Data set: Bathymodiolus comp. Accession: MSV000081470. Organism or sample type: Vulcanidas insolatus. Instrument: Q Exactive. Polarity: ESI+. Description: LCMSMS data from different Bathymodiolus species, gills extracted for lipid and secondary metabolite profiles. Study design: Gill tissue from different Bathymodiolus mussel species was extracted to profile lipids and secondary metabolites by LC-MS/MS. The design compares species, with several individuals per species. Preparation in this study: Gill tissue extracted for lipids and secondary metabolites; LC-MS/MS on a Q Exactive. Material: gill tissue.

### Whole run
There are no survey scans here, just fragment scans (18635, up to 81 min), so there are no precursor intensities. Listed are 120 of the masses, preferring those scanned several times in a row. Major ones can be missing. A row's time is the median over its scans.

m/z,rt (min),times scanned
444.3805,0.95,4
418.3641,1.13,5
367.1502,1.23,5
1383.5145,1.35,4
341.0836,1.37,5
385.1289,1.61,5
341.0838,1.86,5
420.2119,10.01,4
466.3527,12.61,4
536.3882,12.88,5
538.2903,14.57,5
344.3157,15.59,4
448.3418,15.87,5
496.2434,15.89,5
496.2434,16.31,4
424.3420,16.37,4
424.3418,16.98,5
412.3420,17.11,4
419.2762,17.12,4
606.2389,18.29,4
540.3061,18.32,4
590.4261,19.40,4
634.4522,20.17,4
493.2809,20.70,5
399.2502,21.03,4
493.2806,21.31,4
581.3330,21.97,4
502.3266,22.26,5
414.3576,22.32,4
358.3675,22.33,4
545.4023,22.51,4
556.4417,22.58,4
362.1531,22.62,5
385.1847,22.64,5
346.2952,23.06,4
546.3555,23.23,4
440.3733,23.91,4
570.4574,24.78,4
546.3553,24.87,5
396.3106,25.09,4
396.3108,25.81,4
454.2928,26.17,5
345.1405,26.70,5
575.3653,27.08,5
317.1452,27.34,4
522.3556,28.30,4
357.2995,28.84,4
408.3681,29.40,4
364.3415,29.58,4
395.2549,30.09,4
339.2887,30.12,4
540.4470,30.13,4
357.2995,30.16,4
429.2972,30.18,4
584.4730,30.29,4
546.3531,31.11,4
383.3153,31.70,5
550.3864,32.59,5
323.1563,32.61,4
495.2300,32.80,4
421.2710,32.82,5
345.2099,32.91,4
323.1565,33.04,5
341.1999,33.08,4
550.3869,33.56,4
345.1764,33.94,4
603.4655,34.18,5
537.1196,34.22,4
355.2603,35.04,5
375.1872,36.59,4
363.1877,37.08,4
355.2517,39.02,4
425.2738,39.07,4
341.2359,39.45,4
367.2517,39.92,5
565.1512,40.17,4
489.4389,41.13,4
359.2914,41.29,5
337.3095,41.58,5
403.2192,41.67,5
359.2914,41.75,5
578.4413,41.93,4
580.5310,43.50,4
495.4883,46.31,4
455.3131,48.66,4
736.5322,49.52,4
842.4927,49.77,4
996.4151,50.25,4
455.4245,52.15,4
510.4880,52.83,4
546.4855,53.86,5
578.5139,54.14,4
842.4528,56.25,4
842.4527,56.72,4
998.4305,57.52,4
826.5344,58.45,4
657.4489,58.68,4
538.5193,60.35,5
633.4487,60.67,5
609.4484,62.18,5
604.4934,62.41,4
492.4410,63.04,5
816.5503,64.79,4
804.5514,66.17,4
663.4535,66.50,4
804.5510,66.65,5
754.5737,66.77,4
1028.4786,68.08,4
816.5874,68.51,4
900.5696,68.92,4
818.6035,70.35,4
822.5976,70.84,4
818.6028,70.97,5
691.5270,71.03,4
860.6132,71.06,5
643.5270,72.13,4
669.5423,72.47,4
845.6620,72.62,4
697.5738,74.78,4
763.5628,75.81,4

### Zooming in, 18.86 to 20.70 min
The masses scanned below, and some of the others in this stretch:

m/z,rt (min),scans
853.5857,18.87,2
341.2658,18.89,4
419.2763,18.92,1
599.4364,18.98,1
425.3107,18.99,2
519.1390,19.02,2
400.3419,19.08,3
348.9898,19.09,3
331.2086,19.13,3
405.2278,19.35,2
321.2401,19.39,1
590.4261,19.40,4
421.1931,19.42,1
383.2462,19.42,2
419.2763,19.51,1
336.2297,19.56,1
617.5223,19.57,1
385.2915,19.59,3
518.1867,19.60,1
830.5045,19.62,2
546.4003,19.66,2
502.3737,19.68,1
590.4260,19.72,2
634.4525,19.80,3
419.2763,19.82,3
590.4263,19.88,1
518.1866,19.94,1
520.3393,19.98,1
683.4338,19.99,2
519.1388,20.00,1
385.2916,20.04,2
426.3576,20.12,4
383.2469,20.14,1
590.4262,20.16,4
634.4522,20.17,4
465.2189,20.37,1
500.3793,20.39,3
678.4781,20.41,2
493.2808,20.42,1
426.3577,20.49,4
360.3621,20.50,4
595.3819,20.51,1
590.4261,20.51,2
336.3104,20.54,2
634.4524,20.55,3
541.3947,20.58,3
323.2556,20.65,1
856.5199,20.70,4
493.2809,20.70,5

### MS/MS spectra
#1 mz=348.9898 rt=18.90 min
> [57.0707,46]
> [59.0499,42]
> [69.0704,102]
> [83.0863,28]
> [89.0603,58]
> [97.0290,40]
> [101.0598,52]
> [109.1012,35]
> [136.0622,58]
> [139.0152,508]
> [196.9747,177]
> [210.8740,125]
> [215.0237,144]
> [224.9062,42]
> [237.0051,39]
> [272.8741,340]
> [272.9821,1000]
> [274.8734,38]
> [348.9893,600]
Likely Tris(1-chloro-2-propyl)phosphate, CC(CCl)OP(=O)(OC(C)CCl)OC(C)CCl or a close isomer (C9H18Cl3O4P, [M+Na]+). Class: Organic phosphoric acids and derivatives.
Peaks: 57.0707 C4H9+ | 59.0499 C3H7O+ | 69.0704 C5H9+ | 272.9821 C6H13Cl2NaO4P+ | 348.9893 C9H18Cl3NaO4P+ precursor
Chance of each structure for C9H18Cl3O4P [M+Na]+: 0.47 Tris(1-chloro-2-propyl)phosphate, CC(CCl)OP(=O)(OC(C)CCl)OC(C)CCl | 0.09 Tris(3-chloropropyl) phosphate, O=P(OCCCCl)(OCCCCl)OCCCCl | 0.06 Tris(2-chloropropyl) phosphate, CC(Cl)COP(=O)(OCC(C)Cl)OCC(C)Cl | 0.05 bis(1-chloropropan-2-yl) 2-chloropropyl phosphate, CC(Cl)COP(=O)(OC(C)CCl)OC(C)CCl | 0.33 none of these

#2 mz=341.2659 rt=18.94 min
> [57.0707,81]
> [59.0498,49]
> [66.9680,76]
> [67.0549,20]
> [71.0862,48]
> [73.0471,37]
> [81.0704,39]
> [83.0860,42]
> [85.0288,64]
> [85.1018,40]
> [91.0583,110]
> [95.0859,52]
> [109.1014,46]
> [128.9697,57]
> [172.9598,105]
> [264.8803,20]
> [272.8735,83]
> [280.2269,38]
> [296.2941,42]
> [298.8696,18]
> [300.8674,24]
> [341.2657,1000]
Tentative composition C18H38NaO4+.

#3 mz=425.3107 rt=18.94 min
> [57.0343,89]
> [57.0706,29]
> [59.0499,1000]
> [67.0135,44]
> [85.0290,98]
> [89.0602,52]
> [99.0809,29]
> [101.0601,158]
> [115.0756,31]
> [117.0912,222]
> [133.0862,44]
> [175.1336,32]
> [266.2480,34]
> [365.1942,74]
[M+H]+ of C21H44O8, probably PPG (7), CC(O)COC(C)COC(C)COC(C)COC(C)COC(C)COC(C)CO. Class: Organooxygen compounds.
Peaks: 57.0343 C3H5O+ | 59.0499 C3H7O+ | 85.0290 C4H5O2+ | 89.0602 C4H9O2+ | 101.0601 C5H9O2+ | 117.0912 C6H13O2+ | 133.0862 C6H13O3+
Chance of each structure for C21H44O8 [M+H]+: 0.71 PPG (7), CC(O)COC(C)COC(C)COC(C)COC(C)COC(C)COC(C)CO | 0.29 none of these

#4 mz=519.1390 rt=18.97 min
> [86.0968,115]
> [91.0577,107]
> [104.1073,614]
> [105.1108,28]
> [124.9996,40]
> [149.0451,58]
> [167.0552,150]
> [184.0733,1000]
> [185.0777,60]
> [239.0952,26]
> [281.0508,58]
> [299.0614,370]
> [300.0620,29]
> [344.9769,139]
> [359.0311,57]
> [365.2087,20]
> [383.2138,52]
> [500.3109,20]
Reads as metal adduct ion.

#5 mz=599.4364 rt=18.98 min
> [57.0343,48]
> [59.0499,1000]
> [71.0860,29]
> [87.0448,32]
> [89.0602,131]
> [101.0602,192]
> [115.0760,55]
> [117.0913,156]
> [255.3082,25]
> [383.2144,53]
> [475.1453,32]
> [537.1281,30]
[M+H]+ of C30H62O11; a weak lead is CC(O)COC(C)COC(C)COC(C)COC(C)COCC(C)OCC(C)OCC(C)OCC(C)OCC(C)O or something close to it. Class: Organooxygen compounds.
Peaks: 57.0343 C3H5O+ | 59.0499 C3H7O+ | 89.0602 C4H9O2+ | 101.0602 C5H9O2+ | 115.0760 C6H11O2+ | 117.0913 C6H13O2+

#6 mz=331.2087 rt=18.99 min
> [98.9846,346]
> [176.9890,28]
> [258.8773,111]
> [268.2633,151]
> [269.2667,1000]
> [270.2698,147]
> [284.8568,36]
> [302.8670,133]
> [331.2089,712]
Ion formula C15H32NaO6+; adduct and structure open. This ion alone may not settle the call. Much of the strong signal is not assigned to this ion.

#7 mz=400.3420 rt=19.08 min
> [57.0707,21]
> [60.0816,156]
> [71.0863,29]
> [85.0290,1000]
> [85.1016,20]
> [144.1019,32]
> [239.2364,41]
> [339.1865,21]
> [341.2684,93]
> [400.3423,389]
Ion formula C23H46NO4+; adduct and structure open. Class: Fatty Acyls.
Peaks: 60.0816 C3H10N+ | 85.0290 C4H5O2+ | 400.3423 C23H46NO4+ precursor

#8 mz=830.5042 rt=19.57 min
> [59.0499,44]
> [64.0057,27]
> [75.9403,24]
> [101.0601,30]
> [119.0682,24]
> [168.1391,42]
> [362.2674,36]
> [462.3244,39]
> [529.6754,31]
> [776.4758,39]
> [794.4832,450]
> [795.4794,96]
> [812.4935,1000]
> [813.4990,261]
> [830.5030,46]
Ion formula C46H72NO12+; adduct and structure open.

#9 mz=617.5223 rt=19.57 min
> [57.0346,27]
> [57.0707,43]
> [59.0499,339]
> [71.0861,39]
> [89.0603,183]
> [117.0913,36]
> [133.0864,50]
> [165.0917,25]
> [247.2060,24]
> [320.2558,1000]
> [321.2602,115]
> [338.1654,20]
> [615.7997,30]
Small ions: 133.0864 C6H13O3+, 89.0603 C4H9O2+.

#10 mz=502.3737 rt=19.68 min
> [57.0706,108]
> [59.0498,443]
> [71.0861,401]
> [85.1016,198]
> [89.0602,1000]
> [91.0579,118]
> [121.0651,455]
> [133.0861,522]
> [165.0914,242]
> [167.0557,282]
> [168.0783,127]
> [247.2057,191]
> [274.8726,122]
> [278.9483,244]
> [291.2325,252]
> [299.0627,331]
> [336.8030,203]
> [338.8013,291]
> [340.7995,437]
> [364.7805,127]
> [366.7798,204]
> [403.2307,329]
Likely formula C27H48O7 ([M+NH4]+, ion C27H52NO7+).
Peaks: 57.0706 C4H9+ | 59.0498 C3H7O+ | 71.0861 C5H11+ | 85.1016 C6H13+ | 121.0651 C8H9O+ | 165.0914 C10H13O2+ | 167.0557 C5H11O6+ | 168.0783 C9H12O3+• | 247.2057 C17H27O+
Chance of each structure for C27H48O7 [M+NH4]+: 0.38 CCCCCCCCCc1ccc(OCCOCCOCCOCCOCCOCCO)cc1 | 0.04 CCCCCCCCCc1ccccc1OCCOCCOCCOCCOCCOCCO | 0.04 CCCCCCCCCOCCOCCOCCOCCOCCOCCOc1ccccc1 | 0.03 CCCCCCC(C)(C)c1ccc(OCCOCCOCCOCCOCCOCCO)cc1 | 0.51 none of these

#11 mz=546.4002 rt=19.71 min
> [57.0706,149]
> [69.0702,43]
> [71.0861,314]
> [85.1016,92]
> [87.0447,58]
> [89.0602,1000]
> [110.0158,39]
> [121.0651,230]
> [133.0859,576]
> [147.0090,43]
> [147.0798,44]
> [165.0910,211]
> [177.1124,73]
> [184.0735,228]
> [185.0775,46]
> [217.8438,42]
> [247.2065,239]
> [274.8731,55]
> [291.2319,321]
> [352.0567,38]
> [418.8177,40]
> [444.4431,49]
Likely formula C29H52O8 ([M+NH4]+, ion C29H56NO8+). Class: Phenol ethers.
Peaks: 57.0706 C4H9+ | 69.0702 C5H9+ | 71.0861 C5H11+ | 85.1016 C6H13+ | 87.0447 C4H7O2+ | 121.0651 C8H9O+ | 165.0910 C10H13O2+ | 247.2065 C17H27O+ | 291.2319 C19H31O2+
Chance of each structure for C29H52O8 [M+NH4]+: 0.49 CCCCCCCCCc1ccc(OCCOCCOCCOCCOCCOCCOCCO)cc1 | 0.06 CCCCCCC(C)(C)c1ccc(OCCOCCOCCOCCOCCOCCOCCO)cc1 | 0.05 CCC(C)CCC(CC)c1ccc(OCCOCCOCCOCCOCCOCCOCCO)cc1 | 0.03 CC(C)CCCCCCc1ccc(OCCOCCOCCOCCOCCOCCOCCO)cc1 | 0.37 none of these

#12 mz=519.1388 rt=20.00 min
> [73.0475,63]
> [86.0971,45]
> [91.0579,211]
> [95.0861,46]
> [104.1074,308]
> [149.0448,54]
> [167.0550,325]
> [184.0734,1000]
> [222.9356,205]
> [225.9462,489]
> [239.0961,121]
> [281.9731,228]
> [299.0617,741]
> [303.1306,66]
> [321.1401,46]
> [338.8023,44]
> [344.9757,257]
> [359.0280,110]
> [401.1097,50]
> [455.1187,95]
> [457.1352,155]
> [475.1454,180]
Reads as siloxane background ion.

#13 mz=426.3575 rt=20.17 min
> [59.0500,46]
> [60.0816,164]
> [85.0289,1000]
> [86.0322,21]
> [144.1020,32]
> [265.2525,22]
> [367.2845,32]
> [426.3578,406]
Ion formula C25H48NO4+; adduct and structure open. Class: Fatty Acyls.
Peaks: 59.0500 C3H7O+ | 60.0816 C3H10N+ | 85.0289 C4H5O2+ | 426.3578 C25H48NO4+ precursor

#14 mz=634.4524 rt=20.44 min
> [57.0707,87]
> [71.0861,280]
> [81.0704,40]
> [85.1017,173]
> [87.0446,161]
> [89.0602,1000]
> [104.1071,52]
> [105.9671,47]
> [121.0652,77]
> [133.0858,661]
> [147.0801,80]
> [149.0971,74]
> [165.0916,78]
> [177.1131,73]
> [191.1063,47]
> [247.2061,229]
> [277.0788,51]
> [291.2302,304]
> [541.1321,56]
Ion formula C33H64NO10+; adduct and structure open.
Peaks: 57.0707 C4H9+ | 71.0861 C5H11+ | 81.0704 C6H9+ | 85.1017 C6H13+ | 87.0446 C4H7O2+ | 89.0602 C4H9O2+ | 121.0652 C8H9O+ | 133.0858 C6H13O3+ | 147.0801 C10H11O+ | 149.0971 C10H13O+ | 165.0916 C10H13O2+ | 177.1131 C8H17O4+ | 247.2061 C17H27O+

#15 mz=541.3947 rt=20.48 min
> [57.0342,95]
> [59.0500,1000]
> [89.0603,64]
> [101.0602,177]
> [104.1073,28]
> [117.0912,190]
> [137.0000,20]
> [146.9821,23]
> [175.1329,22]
PPG (9), CC(O)COC(C)COC(C)COC(C)COC(C)COC(C)COC(C)COC(C)COC(C)CO or a close isomer (C27H56O10, [M+H]+). Class: Organooxygen compounds.
Peaks: 57.0342 C3H5O+ | 59.0500 C3H7O+ | 89.0603 C4H9O2+ | 101.0602 C5H9O2+ | 117.0912 C6H13O2+
Chance of each structure for C27H56O10 [M+H]+: 0.46 PPG (9), CC(O)COC(C)COC(C)COC(C)COC(C)COC(C)COC(C)COC(C)COC(C)CO | 0.54 none of these

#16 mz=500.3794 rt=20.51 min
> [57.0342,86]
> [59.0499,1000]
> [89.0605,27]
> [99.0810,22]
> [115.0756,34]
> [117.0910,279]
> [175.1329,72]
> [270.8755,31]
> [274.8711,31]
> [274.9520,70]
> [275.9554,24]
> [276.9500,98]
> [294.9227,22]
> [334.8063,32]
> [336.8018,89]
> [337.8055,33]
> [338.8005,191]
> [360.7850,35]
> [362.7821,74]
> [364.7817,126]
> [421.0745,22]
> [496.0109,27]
PPG (8), CC(O)COC(C)COC(C)COC(C)COC(C)COC(C)COC(C)COC(C)CO or a close isomer (C24H50O9, [M+NH4]+). Class: Organooxygen compounds.
Peaks: 57.0342 C3H5O+ | 59.0499 C3H7O+ | 117.0910 C6H13O2+ | 175.1329 C9H19O3+
Chance of each structure for C24H50O9 [M+NH4]+: 0.40 PPG (8), CC(O)COC(C)COC(C)COC(C)COC(C)COC(C)COC(C)COC(C)CO | 0.10 CC(O)COC(C)COC(C)COC(C)COCC(C)OCC(C)OCC(C)OCC(C)O | 0.50 none of these

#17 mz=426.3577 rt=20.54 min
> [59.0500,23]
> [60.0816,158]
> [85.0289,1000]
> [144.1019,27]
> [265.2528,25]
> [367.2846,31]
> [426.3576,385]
Ion formula C25H48NO4+; adduct and structure open. Class: Fatty Acyls.
Peaks: 60.0816 C3H10N+ | 85.0289 C4H5O2+ | 426.3576 C25H48NO4+ precursor

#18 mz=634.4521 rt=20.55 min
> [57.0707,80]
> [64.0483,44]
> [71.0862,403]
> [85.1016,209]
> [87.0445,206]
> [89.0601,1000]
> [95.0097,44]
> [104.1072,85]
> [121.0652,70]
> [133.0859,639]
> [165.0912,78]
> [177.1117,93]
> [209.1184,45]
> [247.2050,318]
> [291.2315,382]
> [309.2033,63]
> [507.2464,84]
Ion formula C33H64NO10+; adduct and structure open.
Peaks: 57.0707 C4H9+ | 71.0862 C5H11+ | 85.1016 C6H13+ | 87.0445 C4H7O2+ | 89.0601 C4H9O2+ | 121.0652 C8H9O+ | 133.0859 C6H13O3+ | 165.0912 C10H13O2+ | 177.1117 C8H17O4+ | 209.1184 C12H17O3+

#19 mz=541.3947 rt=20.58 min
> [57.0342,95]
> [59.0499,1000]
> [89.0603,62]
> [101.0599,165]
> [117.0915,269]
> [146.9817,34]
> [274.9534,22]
PPG (9), CC(O)COC(C)COC(C)COC(C)COC(C)COC(C)COC(C)COC(C)COC(C)CO or a close isomer (C27H56O10, [M+H]+). Class: Organooxygen compounds.
Peaks: 57.0342 C3H5O+ | 59.0499 C3H7O+ | 89.0603 C4H9O2+ | 101.0599 C5H9O2+ | 117.0915 C6H13O2+
Chance of each structure for C27H56O10 [M+H]+: 0.46 PPG (9), CC(O)COC(C)COC(C)COC(C)COC(C)COC(C)COC(C)COC(C)COC(C)CO | 0.54 none of these

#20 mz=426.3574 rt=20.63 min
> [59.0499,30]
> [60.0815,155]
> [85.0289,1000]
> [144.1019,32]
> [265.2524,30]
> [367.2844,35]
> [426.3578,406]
Ion formula C25H48NO4+; adduct and structure open. Class: Fatty Acyls.
Peaks: 60.0815 C3H10N+ | 85.0289 C4H5O2+ | 426.3578 C25H48NO4+ precursor

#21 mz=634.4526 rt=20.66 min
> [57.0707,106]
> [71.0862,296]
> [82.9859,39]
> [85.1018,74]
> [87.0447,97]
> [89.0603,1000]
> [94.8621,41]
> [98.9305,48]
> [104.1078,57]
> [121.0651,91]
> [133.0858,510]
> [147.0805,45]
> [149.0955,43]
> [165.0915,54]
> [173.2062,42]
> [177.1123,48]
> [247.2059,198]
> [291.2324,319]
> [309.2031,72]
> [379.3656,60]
Ion formula C33H64NO10+; adduct and structure open.
Peaks: 57.0707 C4H9+ | 71.0862 C5H11+ | 85.1018 C6H13+ | 87.0447 C4H7O2+ | 89.0603 C4H9O2+ | 121.0651 C8H9O+ | 133.0858 C6H13O3+ | 147.0805 C10H11O+ | 165.0915 C10H13O2+ | 177.1123 C8H17O4+ | 247.2059 C17H27O+ | 291.2324 C19H31O2+

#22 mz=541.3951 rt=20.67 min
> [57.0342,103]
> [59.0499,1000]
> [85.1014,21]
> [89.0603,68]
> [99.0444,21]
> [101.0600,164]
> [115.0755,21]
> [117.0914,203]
PPG (9), CC(O)COC(C)COC(C)COC(C)COC(C)COC(C)COC(C)COC(C)COC(C)CO or a close isomer (C27H56O10, [M+H]+). Class: Organooxygen compounds.
Peaks: 57.0342 C3H5O+ | 59.0499 C3H7O+ | 89.0603 C4H9O2+ | 101.0600 C5H9O2+ | 117.0914 C6H13O2+
Chance of each structure for C27H56O10 [M+H]+: 0.46 PPG (9), CC(O)COC(C)COC(C)COC(C)COC(C)COC(C)COC(C)COC(C)COC(C)CO | 0.54 none of these

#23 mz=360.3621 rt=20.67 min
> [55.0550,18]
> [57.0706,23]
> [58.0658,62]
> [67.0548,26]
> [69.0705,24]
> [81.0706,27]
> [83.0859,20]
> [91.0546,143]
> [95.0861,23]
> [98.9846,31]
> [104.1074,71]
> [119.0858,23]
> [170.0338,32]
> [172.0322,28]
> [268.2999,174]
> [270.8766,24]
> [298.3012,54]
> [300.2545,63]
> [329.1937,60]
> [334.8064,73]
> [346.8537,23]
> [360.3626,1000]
Ion formula C25H46N+; adduct and structure open. Class: Benzene and substituted derivatives.
Peaks: 55.0550 C4H7+ | 57.0706 C4H9+ | 58.0658 C3H8N+ | 67.0548 C5H7+ | 69.0705 C5H9+ | 81.0706 C6H9+ | 83.0859 C6H11+ | 91.0546 C7H7+ | 95.0861 C7H11+ | 119.0858 C9H11+ | 268.2999 C18H38N+ | 360.3626 C25H46N+ precursor

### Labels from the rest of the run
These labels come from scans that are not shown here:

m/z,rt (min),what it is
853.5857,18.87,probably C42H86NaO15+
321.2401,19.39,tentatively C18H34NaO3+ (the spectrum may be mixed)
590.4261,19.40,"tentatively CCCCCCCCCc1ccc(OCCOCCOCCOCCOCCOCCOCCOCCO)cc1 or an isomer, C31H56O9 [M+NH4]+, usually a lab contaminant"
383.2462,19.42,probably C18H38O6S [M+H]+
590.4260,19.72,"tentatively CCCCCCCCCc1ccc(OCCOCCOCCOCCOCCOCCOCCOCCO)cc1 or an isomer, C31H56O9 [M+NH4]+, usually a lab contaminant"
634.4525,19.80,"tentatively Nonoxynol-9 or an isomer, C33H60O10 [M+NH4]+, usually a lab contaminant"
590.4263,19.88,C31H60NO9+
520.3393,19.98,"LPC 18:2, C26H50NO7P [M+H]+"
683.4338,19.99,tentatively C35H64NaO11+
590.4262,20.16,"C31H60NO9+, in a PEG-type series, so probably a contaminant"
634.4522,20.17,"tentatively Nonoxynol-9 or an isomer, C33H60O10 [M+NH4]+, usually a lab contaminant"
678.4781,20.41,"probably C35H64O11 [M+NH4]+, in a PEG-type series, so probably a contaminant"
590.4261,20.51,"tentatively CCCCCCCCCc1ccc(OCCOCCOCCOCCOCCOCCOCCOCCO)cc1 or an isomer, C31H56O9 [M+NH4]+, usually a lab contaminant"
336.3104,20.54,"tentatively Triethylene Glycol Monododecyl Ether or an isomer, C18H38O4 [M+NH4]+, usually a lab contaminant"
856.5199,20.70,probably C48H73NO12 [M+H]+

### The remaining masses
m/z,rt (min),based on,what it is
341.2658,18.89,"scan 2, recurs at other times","tentatively C18H38NaO4+ (perhaps background, or a peak's tail)"
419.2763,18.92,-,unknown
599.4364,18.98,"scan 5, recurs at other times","tentatively CC(O)COC(C)COC(C)COC(C)COC(C)COCC(C)OCC(C)OCC(C)OCC(C)OCC(C)O or an isomer, C30H62O11 [M+H]+, usually a lab contaminant (perhaps background, or a peak's tail)"
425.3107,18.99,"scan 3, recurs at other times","likely PPG (7), C21H44O8 [M+H]+, usually a lab contaminant (perhaps background, or a peak's tail)"
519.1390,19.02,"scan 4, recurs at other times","probably a metal adduct ion (perhaps background, or a peak's tail)"
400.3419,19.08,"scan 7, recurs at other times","C23H46NO4+ (perhaps background, or a peak's tail)"
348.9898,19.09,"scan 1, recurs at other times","likely Tris(1-chloro-2-propyl)phosphate or an isomer, C9H18Cl3O4P [M+Na]+, usually a lab contaminant (perhaps background, or a peak's tail)"
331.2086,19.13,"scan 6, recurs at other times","probably C15H32NaO6+ (the spectrum may be mixed) (perhaps background, or a peak's tail)"
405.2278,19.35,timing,probably [M+Na]+ of the molecule that gives 383.2462 (C18H38O6S)
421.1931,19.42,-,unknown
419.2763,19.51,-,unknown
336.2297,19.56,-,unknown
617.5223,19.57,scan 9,unknown
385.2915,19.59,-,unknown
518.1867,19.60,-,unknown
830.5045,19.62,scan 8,probably C46H72NO12+
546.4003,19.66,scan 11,"probably C29H52O8 [M+NH4]+, in a PEG-type series, so probably a contaminant"
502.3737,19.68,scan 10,"probably C27H48O7 [M+NH4]+, in a PEG-type series, so probably a contaminant"
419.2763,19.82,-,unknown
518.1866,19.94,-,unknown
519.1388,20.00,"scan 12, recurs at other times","probably a siloxane background ion (perhaps background, or a peak's tail)"
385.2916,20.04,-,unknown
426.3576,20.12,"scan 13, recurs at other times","C25H48NO4+ (perhaps background, or a peak's tail)"
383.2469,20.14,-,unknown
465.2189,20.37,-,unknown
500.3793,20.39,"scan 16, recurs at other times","PPG (8) or an isomer, C24H50O9 [M+NH4]+, usually a lab contaminant (perhaps background, or a peak's tail)"
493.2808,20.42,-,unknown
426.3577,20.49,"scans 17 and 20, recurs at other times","C25H48NO4+ (perhaps background, or a peak's tail)"
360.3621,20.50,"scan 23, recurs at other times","C25H46N+ (perhaps background, or a peak's tail)"
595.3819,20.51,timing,"probably [M+Na]+ of the molecule that gives 590.4261 (tentatively CCCCCCCCCc1ccc(OCCOCCOCCOCCOCCOCCOCCOCCO)cc1 or an isomer), usually a lab contaminant"
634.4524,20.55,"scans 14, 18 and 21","C33H64NO10+, in a PEG-type series, so probably a contaminant"
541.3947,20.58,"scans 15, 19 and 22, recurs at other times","PPG (9) or an isomer, C27H56O10 [M+H]+, usually a lab contaminant (perhaps background, or a peak's tail)"
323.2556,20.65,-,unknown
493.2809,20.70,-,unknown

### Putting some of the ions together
- At 19.42 min, 2 masses probably come from one molecule, C18H38O6S: 383.2462 [M+H]+ and 405.2278 [M+Na]+.
- At 20.51 min, 2 masses probably come from one molecule, tentatively CCCCCCCCCc1ccc(OCCOCCOCCOCCOCCOCCOCCOCCO)cc1 or an isomer (C31H56O9), usually a lab contaminant: 590.4261 [M+NH4]+ and 595.3819 [M+Na]+.